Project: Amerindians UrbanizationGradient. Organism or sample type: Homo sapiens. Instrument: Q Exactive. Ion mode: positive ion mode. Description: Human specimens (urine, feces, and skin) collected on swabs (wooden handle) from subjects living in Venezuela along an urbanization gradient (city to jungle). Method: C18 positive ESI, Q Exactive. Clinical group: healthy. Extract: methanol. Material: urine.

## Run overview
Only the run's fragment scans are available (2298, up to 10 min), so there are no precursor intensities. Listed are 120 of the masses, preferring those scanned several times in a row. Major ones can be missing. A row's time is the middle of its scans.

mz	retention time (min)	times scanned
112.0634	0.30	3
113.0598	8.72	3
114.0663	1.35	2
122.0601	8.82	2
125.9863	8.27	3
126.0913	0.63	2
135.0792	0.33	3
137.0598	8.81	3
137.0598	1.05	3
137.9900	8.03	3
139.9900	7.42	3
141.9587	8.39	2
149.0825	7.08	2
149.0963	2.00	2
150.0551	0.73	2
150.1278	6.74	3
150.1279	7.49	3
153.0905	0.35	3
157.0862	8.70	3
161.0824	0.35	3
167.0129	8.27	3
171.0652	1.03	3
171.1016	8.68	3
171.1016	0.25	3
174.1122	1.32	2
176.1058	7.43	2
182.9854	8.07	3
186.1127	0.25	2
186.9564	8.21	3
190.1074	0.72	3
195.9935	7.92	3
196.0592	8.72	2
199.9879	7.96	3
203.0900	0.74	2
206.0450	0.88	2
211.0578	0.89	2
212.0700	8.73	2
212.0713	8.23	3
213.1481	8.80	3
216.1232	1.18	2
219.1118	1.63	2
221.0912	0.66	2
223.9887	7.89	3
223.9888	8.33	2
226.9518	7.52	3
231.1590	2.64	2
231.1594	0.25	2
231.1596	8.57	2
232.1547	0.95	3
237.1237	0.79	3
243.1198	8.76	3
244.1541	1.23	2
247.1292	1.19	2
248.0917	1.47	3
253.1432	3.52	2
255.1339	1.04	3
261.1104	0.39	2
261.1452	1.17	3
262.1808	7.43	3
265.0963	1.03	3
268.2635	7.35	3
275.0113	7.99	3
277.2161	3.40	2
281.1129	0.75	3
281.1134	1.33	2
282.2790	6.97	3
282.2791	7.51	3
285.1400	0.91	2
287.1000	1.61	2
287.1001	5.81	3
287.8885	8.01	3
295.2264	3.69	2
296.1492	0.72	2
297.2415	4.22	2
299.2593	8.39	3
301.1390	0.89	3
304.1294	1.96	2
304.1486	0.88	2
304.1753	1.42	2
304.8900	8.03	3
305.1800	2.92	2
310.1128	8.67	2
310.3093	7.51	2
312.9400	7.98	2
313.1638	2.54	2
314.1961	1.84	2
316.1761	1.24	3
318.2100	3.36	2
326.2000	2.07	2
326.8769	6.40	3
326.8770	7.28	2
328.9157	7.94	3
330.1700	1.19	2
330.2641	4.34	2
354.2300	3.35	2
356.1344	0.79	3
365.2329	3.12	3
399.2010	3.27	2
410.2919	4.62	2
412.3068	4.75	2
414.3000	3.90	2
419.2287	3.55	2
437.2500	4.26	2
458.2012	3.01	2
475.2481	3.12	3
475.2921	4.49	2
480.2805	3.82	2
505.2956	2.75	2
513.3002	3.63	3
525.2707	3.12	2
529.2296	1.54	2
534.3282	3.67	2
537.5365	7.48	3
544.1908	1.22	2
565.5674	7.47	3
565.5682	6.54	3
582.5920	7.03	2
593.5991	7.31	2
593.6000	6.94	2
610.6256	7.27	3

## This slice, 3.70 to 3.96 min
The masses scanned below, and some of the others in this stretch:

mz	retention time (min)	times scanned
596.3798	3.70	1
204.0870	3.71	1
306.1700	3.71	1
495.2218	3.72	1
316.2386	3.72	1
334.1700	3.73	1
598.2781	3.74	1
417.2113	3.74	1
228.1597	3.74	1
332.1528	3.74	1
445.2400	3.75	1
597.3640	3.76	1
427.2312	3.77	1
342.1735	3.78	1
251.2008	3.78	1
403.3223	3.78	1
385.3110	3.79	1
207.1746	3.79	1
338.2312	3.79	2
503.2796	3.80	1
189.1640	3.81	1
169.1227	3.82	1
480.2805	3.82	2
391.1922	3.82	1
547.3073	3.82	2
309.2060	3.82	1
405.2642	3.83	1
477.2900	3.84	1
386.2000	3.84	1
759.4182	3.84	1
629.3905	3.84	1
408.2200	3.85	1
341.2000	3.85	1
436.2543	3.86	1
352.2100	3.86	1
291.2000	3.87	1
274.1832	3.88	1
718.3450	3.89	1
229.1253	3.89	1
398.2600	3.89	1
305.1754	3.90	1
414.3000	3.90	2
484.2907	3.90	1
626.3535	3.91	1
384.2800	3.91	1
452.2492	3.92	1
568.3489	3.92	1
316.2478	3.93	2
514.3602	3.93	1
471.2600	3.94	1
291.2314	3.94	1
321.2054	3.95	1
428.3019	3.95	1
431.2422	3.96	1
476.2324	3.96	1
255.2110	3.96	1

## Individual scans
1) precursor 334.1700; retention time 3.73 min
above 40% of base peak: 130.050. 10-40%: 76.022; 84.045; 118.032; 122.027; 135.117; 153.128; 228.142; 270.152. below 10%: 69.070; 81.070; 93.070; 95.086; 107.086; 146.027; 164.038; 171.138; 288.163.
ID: Tentative composition C15H28NO5S+.
Peak assignments: 288.163 C14H26NO3S+; 270.152 C14H24NO2S+; 228.142 C12H22NOS+; 171.138 C10H19O2+; 164.038 C5H10NO3S+; 153.128 C10H17O+; 146.027 C5H8NO2S+; 135.117 C10H15+; 130.050 C5H8NO3+; 122.027 C3H8NO2S+; 118.032 C4H8NOS+; 107.086 C8H11+; 95.086 C7H11+; 93.070 C7H9+; 84.045 C4H6NO+; 81.070 C6H9+; 76.022 C2H6NS+; 69.070 C5H9+

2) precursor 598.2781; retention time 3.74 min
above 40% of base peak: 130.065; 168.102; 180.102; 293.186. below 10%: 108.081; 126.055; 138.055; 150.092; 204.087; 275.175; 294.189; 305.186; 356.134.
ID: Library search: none. Formula: undetermined. Small ions: 150.092 C9H12NO+, 130.065 C9H8N+, 108.081 C7H10N+.

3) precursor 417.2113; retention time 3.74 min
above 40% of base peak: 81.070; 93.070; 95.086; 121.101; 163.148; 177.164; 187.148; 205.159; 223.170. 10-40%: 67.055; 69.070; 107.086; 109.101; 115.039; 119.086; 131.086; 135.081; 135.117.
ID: Tentative composition C20H33O9+.
Peak assignments: 223.170 C14H23O2+; 205.159 C14H21O+; 187.148 C14H19+; 177.164 C13H21+; 163.148 C12H19+; 135.117 C10H15+; 135.081 C9H11O+; 131.086 C10H11+; 121.101 C9H13+; 119.086 C9H11+; 115.039 C5H7O3+; 109.101 C8H13+; 107.086 C8H11+; 95.086 C7H11+; 93.070 C7H9+; 81.070 C6H9+; 69.070 C5H9+; 67.055 C5H7+

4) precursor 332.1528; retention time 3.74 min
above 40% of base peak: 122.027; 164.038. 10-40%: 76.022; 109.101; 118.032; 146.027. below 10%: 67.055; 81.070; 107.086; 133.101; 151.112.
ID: Ion C15H26NO5S+, likely [M+H]+ of C15H25NO5S; structure open.
Peak assignments: 164.038 C5H10NO3S+; 151.112 C10H15O+; 146.027 C5H8NO2S+; 133.101 C10H13+; 122.027 C3H8NO2S+; 118.032 C4H8NOS+; 109.101 C8H13+; 107.086 C8H11+; 81.070 C6H9+; 76.022 C2H6NS+; 67.055 C5H7+

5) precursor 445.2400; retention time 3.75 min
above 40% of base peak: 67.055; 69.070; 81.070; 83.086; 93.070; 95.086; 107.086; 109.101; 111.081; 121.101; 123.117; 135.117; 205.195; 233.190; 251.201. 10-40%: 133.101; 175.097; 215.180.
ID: Tentative composition C20H38NaO9+. This ion alone may not settle the call.
Peak assignments: 251.201 C16H27O2+; 233.190 C16H25O+; 215.180 C16H23+; 205.195 C15H25+; 175.097 C8H15O4+; 135.117 C10H15+; 133.101 C10H13+; 123.117 C9H15+; 121.101 C9H13+; 111.081 C7H11O+; 109.101 C8H13+; 107.086 C8H11+; 95.086 C7H11+; 93.070 C7H9+; 83.086 C6H11+; 81.070 C6H9+; 69.070 C5H9+; 67.055 C5H7+

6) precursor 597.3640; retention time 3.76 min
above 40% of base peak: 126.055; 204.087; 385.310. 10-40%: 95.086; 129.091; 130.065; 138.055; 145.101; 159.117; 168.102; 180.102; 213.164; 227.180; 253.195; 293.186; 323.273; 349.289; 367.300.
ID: Tentative composition C32H53O10+.
Peak assignments: 385.310 C26H41O2+; 367.300 C26H39O+; 323.273 C24H35+; 253.195 C19H25+; 227.180 C17H23+; 213.164 C16H21+; 159.117 C12H15+; 145.101 C11H13+; 129.091 C7H13O2+; 95.086 C7H11+

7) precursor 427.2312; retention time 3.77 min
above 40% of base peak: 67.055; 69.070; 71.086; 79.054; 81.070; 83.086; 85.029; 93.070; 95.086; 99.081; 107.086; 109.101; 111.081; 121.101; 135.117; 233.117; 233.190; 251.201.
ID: Ion C20H36NaO8+, likely [M+Na]+ of C20H36O8; structure open. A better scan would help confirm this.
Peak assignments: 251.201 C16H27O2+; 233.190 C16H25O+; 233.117 C14H17O3+; 135.117 C10H15+; 121.101 C9H13+; 111.081 C7H11O+; 109.101 C8H13+; 107.086 C8H11+; 99.081 C6H11O+; 95.086 C7H11+; 93.070 C7H9+; 85.029 C4H5O2+; 83.086 C6H11+; 81.070 C6H9+; 79.054 C6H7+; 71.086 C5H11+; 69.070 C5H9+; 67.055 C5H7+

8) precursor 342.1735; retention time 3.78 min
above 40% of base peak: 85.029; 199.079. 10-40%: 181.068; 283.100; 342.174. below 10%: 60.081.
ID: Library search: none. Tentative formulas, best first: C17H28NO4S+ 0.87. If right, neutral C17H27NO4S, [M+H]+. Assuming C17H28NO4S+: peaks explained: 283.100 C14H19O4S+, 199.079 C10H15O2S+, 181.068 C10H13OS+, 85.029 C4H5O2+, 60.081 C3H10N+. Neutral losses: C3H9N to 283.100.

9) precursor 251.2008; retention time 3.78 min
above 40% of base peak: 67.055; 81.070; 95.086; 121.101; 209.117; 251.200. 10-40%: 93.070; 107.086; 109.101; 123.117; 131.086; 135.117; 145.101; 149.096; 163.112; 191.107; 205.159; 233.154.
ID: The ion is C16H27O2+.
Peak assignments: 251.200 C16H27O2+ precursor; 205.159 C14H21O+; 163.112 C11H15O+; 149.096 C10H13O+; 135.117 C10H15+; 131.086 C10H11+; 123.117 C9H15+; 121.101 C9H13+; 109.101 C8H13+; 107.086 C8H11+; 95.086 C7H11+; 93.070 C7H9+; 81.070 C6H9+; 67.055 C5H7+

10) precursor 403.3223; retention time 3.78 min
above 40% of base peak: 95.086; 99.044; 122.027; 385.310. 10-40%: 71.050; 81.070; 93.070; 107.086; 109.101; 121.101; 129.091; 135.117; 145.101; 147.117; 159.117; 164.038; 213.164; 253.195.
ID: Ion C26H43O3+, likely [M+H-2H2O]+ of C26H46O5; structure open.
Peak assignments: 385.310 C26H41O2+; 213.164 C16H21+; 159.117 C12H15+; 147.117 C11H15+; 145.101 C11H13+; 135.117 C10H15+; 129.091 C7H13O2+; 121.101 C9H13+; 109.101 C8H13+; 107.086 C8H11+; 99.044 C5H7O2+; 95.086 C7H11+; 93.070 C7H9+; 81.070 C6H9+; 71.050 C4H7O+
Possible structures for C26H46O5 [M+H-2H2O]+ (probability): CC(O)C(O)CCC(C)C1CCC2C3C(O)CC4CC(O)CCC4(C)C3CC(O)C12C, p=19%; CC(CCC(O)CCO)C1CCC2C3C(O)CC4CC(O)CCC4(C)C3CC(O)C12C, p=13%; other, p=68%

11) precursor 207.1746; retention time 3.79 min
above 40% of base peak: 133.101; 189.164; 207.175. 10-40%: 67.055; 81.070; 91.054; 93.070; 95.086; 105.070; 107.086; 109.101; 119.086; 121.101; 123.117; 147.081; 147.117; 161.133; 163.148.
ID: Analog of b-Caryophyllene oxide (C=C1CCC2OC2(C)CCC2C1CC2(C)C); mass difference -14.0157, -CH2. (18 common, 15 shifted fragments) Ion C14H23O+, neutral C14H22O. Probably one CH2 fewer (demethylated form or lower homolog); the site is not known. Treat the relationship as a lead only.
Peak assignments: 207.175 C14H23O+ precursor; 189.164 C14H21+; 163.148 C12H19+; 161.133 C12H17+; 147.117 C11H15+; 133.101 C10H13+; 123.117 C9H15+; 121.101 C9H13+; 119.086 C9H11+; 109.101 C8H13+; 107.086 C8H11+; 105.070 C8H9+; 95.086 C7H11+; 93.070 C7H9+; 91.054 C7H7+; 81.070 C6H9+; 67.055 C5H7+

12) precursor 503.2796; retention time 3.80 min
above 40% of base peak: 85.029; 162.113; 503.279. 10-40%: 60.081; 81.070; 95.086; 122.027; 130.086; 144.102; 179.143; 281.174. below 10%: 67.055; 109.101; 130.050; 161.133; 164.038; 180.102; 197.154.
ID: Tentative composition C24H43N2O7S+.
Peak assignments: 503.279 C24H43N2O7S+ precursor; 281.174 C16H25O4+; 197.154 C12H21O2+; 180.102 C10H14NO2+; 179.143 C12H19O+; 164.038 C5H10NO3S+; 162.113 C7H16NO3+; 161.133 C12H17+; 144.102 C7H14NO2+; 130.086 C6H12NO2+; 130.050 C5H8NO3+; 122.027 C3H8NO2S+; 109.101 C8H13+; 95.086 C7H11+; 85.029 C4H5O2+; 81.070 C6H9+; 67.055 C5H7+; 60.081 C3H10N+
Possible structures for C24H42N2O7S [M+H]+ (probability): CCCCCCCC=CC(CC(=O)OC(CC(=O)[O-])C[N+](C)(C)C)SCC(NC(C)=O)C(=O)O (in silico), p=10%; CCCCCCCC=CC(CC(=O)OC(CCC(=O)[O-])[N+](C)(C)C)SCC(NC(C)=O)C(=O)O (in silico), p=4%; other, p=86%

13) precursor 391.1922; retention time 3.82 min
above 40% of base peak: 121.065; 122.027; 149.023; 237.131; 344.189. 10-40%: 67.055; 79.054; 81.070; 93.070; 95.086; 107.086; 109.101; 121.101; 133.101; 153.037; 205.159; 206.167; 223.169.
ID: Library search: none. Formula: undetermined. Small ions: 133.101 C10H13+, 121.101 C9H13+, 109.101 C8H13+, 107.086 C8H11+, 95.086 C7H11+, 93.070 C7H9+, 81.070 C6H9+, 79.054 C6H7+, 67.055 C5H7+.

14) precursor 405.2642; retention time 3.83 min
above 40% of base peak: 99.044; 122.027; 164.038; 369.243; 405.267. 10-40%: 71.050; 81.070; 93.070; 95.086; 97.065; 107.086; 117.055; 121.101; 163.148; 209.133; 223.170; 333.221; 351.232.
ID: Ion C24H37O5+, likely [M+H]+ of C24H36O5; structure open. Class: Steroids and steroid derivatives.
Peak assignments: 405.267 C24H37O5+ precursor; 369.243 C24H33O3+; 351.232 C24H31O2+; 333.221 C24H29O+; 223.170 C14H23O2+; 209.133 C16H17+; 163.148 C12H19+; 121.101 C9H13+; 117.055 C5H9O3+; 107.086 C8H11+; 99.044 C5H7O2+; 97.065 C6H9O+; 95.086 C7H11+; 93.070 C7H9+; 81.070 C6H9+; 71.050 C4H7O+
Possible structures for C24H36O5 [M+H]+ (probability): 7alpha,12alpha-dihydroxy-3-oxochol-4-en-24-oate, CC(CCC(=O)O)C1CCC2C3C(O)CC4=CC(=O)CCC4(C)C3CC(O)C12C, p=6%; 3alpha,12alpha-Dihydroxy-6-oxo-5beta-chol-7-en-24-oic Acid, CC(CCC(=O)O)C1CCC2C3=CC(=O)C4CC(O)CCC4(C)C3CC(O)C21C, p=6%; other, p=88%

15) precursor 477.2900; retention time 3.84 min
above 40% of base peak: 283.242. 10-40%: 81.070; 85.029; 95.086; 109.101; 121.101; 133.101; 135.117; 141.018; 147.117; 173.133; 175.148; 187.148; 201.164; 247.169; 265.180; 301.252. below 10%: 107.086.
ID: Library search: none. Tentative formulas, best first: C24H47O5P2+ 0.16. Small ions: 173.133 C13H17+, 147.117 C11H15+, 135.117 C10H15+, 133.101 C10H13+, 121.101 C9H13+, 109.101 C8H13+, 107.086 C8H11+, 95.086 C7H11+, 85.029 C4H5O2+, 81.070 C6H9+.

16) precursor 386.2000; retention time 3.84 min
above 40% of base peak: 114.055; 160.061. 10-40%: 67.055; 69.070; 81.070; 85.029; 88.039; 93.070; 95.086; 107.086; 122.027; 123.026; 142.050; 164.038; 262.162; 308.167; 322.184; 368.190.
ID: Tentative composition C19H32NO5S+.
Peak assignments: 368.190 C19H30NO4S+; 322.184 C18H28NO2S+; 308.167 C17H26NO2S+; 262.162 C16H24NS+; 164.038 C5H10NO3S+; 160.061 C6H10NO4+; 142.050 C6H8NO3+; 123.026 C7H7S+; 122.027 C3H8NO2S+; 114.055 C5H8NO2+; 107.086 C8H11+; 95.086 C7H11+; 93.070 C7H9+; 88.039 C3H6NO2+; 85.029 C4H5O2+; 81.070 C6H9+; 69.070 C5H9+; 67.055 C5H7+

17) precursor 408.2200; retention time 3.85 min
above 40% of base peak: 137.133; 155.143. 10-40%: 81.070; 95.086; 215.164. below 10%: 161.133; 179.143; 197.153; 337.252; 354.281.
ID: Ion C18H34NO9+, likely [M+NH4]+ of C18H30O9; structure open.
Peak assignments: 215.164 C12H23O3+; 197.153 C12H21O2+; 179.143 C12H19O+; 161.133 C12H17+; 155.143 C10H19O+; 137.133 C10H17+; 95.086 C7H11+; 81.070 C6H9+

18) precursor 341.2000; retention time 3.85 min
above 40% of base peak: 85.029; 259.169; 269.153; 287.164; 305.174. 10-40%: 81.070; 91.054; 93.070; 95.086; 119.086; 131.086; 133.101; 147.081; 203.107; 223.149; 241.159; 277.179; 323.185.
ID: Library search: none. Formula: undetermined. Small ions: 133.101 C10H13+, 131.086 C10H11+, 119.086 C9H11+, 95.086 C7H11+, 93.070 C7H9+, 91.054 C7H7+, 85.029 C4H5O2+, 81.070 C6H9+.

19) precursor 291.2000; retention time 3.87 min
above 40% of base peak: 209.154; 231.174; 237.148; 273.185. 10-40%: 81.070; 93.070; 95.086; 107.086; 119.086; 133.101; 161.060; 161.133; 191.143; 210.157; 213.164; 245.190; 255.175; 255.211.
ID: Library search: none. Formula: undetermined. Small ions: 81.070 C6H9+.

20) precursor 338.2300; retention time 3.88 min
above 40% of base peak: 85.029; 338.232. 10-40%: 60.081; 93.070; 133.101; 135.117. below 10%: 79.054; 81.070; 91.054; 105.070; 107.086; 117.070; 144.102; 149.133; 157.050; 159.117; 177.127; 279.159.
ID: Ion C19H32NO4+, likely [M+H]+ of C19H31NO4; structure open.
Peak assignments: 338.232 C19H32NO4+ precursor; 279.159 C16H23O4+; 177.127 C12H17O+; 159.117 C12H15+; 157.050 C7H9O4+; 149.133 C11H17+; 144.102 C7H14NO2+; 135.117 C10H15+; 133.101 C10H13+; 117.070 C9H9+; 107.086 C8H11+; 105.070 C8H9+; 93.070 C7H9+; 91.054 C7H7+; 85.029 C4H5O2+; 81.070 C6H9+; 79.054 C6H7+; 60.081 C3H10N+

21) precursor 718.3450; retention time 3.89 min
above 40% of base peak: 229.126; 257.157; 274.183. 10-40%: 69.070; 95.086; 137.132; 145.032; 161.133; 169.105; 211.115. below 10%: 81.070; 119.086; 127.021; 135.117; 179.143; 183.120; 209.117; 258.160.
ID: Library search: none. Tentative formulas, best first: C32H57NNaO13S+ 0.17. Small ions: 161.133 C12H17+, 137.132 C10H17+, 95.086 C7H11+, 81.070 C6H9+, 69.070 C5H9+.

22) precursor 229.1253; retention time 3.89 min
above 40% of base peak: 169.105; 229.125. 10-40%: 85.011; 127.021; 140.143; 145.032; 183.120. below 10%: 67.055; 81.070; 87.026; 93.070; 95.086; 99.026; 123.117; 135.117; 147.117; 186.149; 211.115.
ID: Tentative composition C12H21O2S+.
Peak assignments: 229.125 C12H21O2S+ precursor; 211.115 C12H19OS+; 183.120 C11H19S+; 169.105 C10H17S+; 147.117 C11H15+; 145.032 C6H9O2S+; 135.117 C10H15+; 127.021 C6H7OS+; 123.117 C9H15+; 99.026 C5H7S+; 95.086 C7H11+; 93.070 C7H9+; 87.026 C4H7S+; 85.011 C4H5S+; 81.070 C6H9+; 67.055 C5H7+

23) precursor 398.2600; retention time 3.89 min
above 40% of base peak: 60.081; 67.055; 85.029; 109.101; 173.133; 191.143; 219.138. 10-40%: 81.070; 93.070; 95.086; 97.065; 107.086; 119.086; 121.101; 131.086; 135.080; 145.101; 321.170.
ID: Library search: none. Formula: undetermined. Small ions: 173.133 C13H17+, 145.101 C11H13+, 131.086 C10H11+, 121.101 C9H13+, 119.086 C9H11+, 109.101 C8H13+, 107.086 C8H11+, 95.086 C7H11+, 93.070 C7H9+, 85.029 C4H5O2+, 81.070 C6H9+, 67.055 C5H7+, 60.081 C3H10N+.

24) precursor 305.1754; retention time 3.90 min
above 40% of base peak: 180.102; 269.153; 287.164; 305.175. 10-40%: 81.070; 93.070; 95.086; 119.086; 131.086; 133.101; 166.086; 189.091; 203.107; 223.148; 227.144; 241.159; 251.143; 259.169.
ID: The ion is C18H25O4+.
Peak assignments: 305.175 C18H25O4+ precursor; 287.164 C18H23O3+; 269.153 C18H21O2+; 259.169 C17H23O2+; 251.143 C18H19O+; 241.159 C17H21O+; 227.144 C16H19O+; 223.148 C17H19+; 203.107 C13H15O2+; 189.091 C12H13O2+; 133.101 C10H13+; 131.086 C10H11+; 119.086 C9H11+; 95.086 C7H11+; 93.070 C7H9+; 81.070 C6H9+

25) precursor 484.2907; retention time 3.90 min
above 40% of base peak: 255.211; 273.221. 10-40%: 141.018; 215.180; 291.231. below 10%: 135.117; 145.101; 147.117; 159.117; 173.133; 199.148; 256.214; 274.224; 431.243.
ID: [M+NH4]+ of C25H38O8; probably Androsterone glucuronide, CC12CCC3C(CCC4CC(OC5OC(C(=O)O)C(O)C(O)C5O)CCC43C)C1CCC2=O or a near isomer. Class: Steroids and steroid derivatives.
Peak assignments: 431.243 C25H35O6+; 291.231 C19H31O2+; 273.221 C19H29O+; 255.211 C19H27+; 215.180 C16H23+; 199.148 C15H19+; 173.133 C13H17+; 159.117 C12H15+; 147.117 C11H15+; 145.101 C11H13+; 141.018 C6H5O4+; 135.117 C10H15+

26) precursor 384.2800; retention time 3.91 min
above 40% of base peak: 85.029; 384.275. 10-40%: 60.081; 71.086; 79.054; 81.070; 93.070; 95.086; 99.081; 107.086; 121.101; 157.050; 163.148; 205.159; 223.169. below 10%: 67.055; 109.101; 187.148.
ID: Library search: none. Formula: undetermined. Small ions: 163.148 C12H19+, 121.101 C9H13+, 109.101 C8H13+, 107.086 C8H11+, 95.086 C7H11+, 93.070 C7H9+, 85.029 C4H5O2+, 81.070 C6H9+, 79.054 C6H7+, 71.086 C5H11+, 67.055 C5H7+, 60.081 C3H10N+.

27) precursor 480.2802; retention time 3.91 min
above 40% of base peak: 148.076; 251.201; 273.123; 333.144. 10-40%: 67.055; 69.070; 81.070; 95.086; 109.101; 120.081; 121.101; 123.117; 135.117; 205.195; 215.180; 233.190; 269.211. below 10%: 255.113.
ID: Tentative composition C22H42NO10+. A better scan would help confirm this.
Peak assignments: 269.211 C16H29O3+; 251.201 C16H27O2+; 233.190 C16H25O+; 215.180 C16H23+; 205.195 C15H25+; 135.117 C10H15+; 123.117 C9H15+; 121.101 C9H13+; 109.101 C8H13+; 95.086 C7H11+; 81.070 C6H9+; 69.070 C5H9+; 67.055 C5H7+

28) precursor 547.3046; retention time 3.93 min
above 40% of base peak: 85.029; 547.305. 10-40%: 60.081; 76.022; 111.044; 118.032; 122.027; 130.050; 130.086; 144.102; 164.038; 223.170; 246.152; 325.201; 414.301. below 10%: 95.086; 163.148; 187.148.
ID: Ion C26H47N2O8S+, likely [M+NH4]+ of C26H43NO8S; structure open. Class: Steroids and steroid derivatives. A better scan would help confirm this.
Peak assignments: 547.305 C26H47N2O8S+ precursor; 325.201 C18H29O5+; 246.152 C12H24NO2S+; 223.170 C14H23O2+; 187.148 C14H19+; 164.038 C5H10NO3S+; 163.148 C12H19+; 144.102 C7H14NO2+; 130.086 C6H12NO2+; 130.050 C5H8NO3+; 122.027 C3H8NO2S+; 118.032 C4H8NOS+; 111.044 C6H7O2+; 95.086 C7H11+; 85.029 C4H5O2+; 76.022 C2H6NS+; 60.081 C3H10N+
Possible structures for C26H43NO8S [M+NH4]+ (probability): CC(CCC(=O)NCC(=O)O)C1CCC2C3C(O)CC4CC(OS(=O)(=O)O)CCC4(C)C3CCC12C, p=17%; glycodeoxycholic acid 3-sulfate, CC(CCC(=O)NCC(=O)O)C1CCC2C3CCC4CC(OS(=O)(=O)O)CCC4(C)C3CC(O)C12C, p=4%; glycochenodeoxycholic acid 7-sulfate, CC(CCC(=O)NCC(=O)O)C1CCC2C3C(OS(=O)(=O)O)CC4CC(O)CCC4(C)C3CCC12C, p=3%; other, p=76%

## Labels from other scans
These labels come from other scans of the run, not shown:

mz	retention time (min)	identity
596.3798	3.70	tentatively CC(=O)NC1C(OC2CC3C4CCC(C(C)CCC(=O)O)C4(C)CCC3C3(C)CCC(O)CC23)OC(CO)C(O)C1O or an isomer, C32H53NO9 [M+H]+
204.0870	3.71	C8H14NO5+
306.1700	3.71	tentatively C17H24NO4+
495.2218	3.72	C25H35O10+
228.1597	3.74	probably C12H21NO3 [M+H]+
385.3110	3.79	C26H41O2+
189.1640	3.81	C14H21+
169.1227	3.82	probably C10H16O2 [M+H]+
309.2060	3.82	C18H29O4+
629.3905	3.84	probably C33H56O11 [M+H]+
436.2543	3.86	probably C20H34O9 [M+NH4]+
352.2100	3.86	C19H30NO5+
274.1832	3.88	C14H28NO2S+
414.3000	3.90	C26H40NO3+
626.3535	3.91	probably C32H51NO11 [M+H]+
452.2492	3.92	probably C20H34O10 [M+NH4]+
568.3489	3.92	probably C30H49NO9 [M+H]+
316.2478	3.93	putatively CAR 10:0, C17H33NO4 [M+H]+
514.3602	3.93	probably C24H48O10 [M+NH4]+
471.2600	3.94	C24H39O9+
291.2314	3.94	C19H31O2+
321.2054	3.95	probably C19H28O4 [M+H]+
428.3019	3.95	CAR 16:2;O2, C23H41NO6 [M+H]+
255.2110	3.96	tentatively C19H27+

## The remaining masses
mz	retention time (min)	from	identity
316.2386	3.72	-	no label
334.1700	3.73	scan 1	tentatively C15H28NO5S+
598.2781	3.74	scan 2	no label
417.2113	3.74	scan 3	tentatively C20H33O9+
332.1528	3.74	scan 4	probably C15H25NO5S [M+H]+
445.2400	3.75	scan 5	tentatively C20H38NaO9+
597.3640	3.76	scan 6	tentatively C32H53O10+
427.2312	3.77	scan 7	probably C20H36O8 [M+Na]+
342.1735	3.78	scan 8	no label
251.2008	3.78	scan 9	C16H27O2+
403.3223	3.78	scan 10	probably C26H46O5 [M+H-2H2O]+
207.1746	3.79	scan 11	C14H23O+
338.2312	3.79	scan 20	probably C19H31NO4 [M+H]+
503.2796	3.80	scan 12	tentatively C24H43N2O7S+
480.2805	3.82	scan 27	tentatively C22H42NO10+
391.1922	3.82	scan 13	no label
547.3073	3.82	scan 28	probably C26H43NO8S [M+NH4]+
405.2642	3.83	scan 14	probably C24H36O5 [M+H]+
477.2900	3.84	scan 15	no label
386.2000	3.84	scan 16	tentatively C19H32NO5S+
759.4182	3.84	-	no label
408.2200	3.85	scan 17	probably C18H30O9 [M+NH4]+
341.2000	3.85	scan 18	no label
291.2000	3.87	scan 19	no label
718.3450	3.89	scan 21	no label
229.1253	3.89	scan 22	tentatively C12H21O2S+
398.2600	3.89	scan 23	no label
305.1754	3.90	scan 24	C18H25O4+
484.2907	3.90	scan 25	likely Androsterone glucuronide or an isomer, C25H38O8 [M+NH4]+
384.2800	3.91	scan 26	no label
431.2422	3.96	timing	probably [M+H-2H2O]+ of the molecule that gives 484.2907 (likely Androsterone glucuronide or an isomer)
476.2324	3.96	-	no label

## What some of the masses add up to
- At 3.90 min, 2 masses probably come from one molecule, likely Androsterone glucuronide or an isomer (C25H38O8): 484.2907 [M+NH4]+ and 431.2422 [M+H-2H2O]+.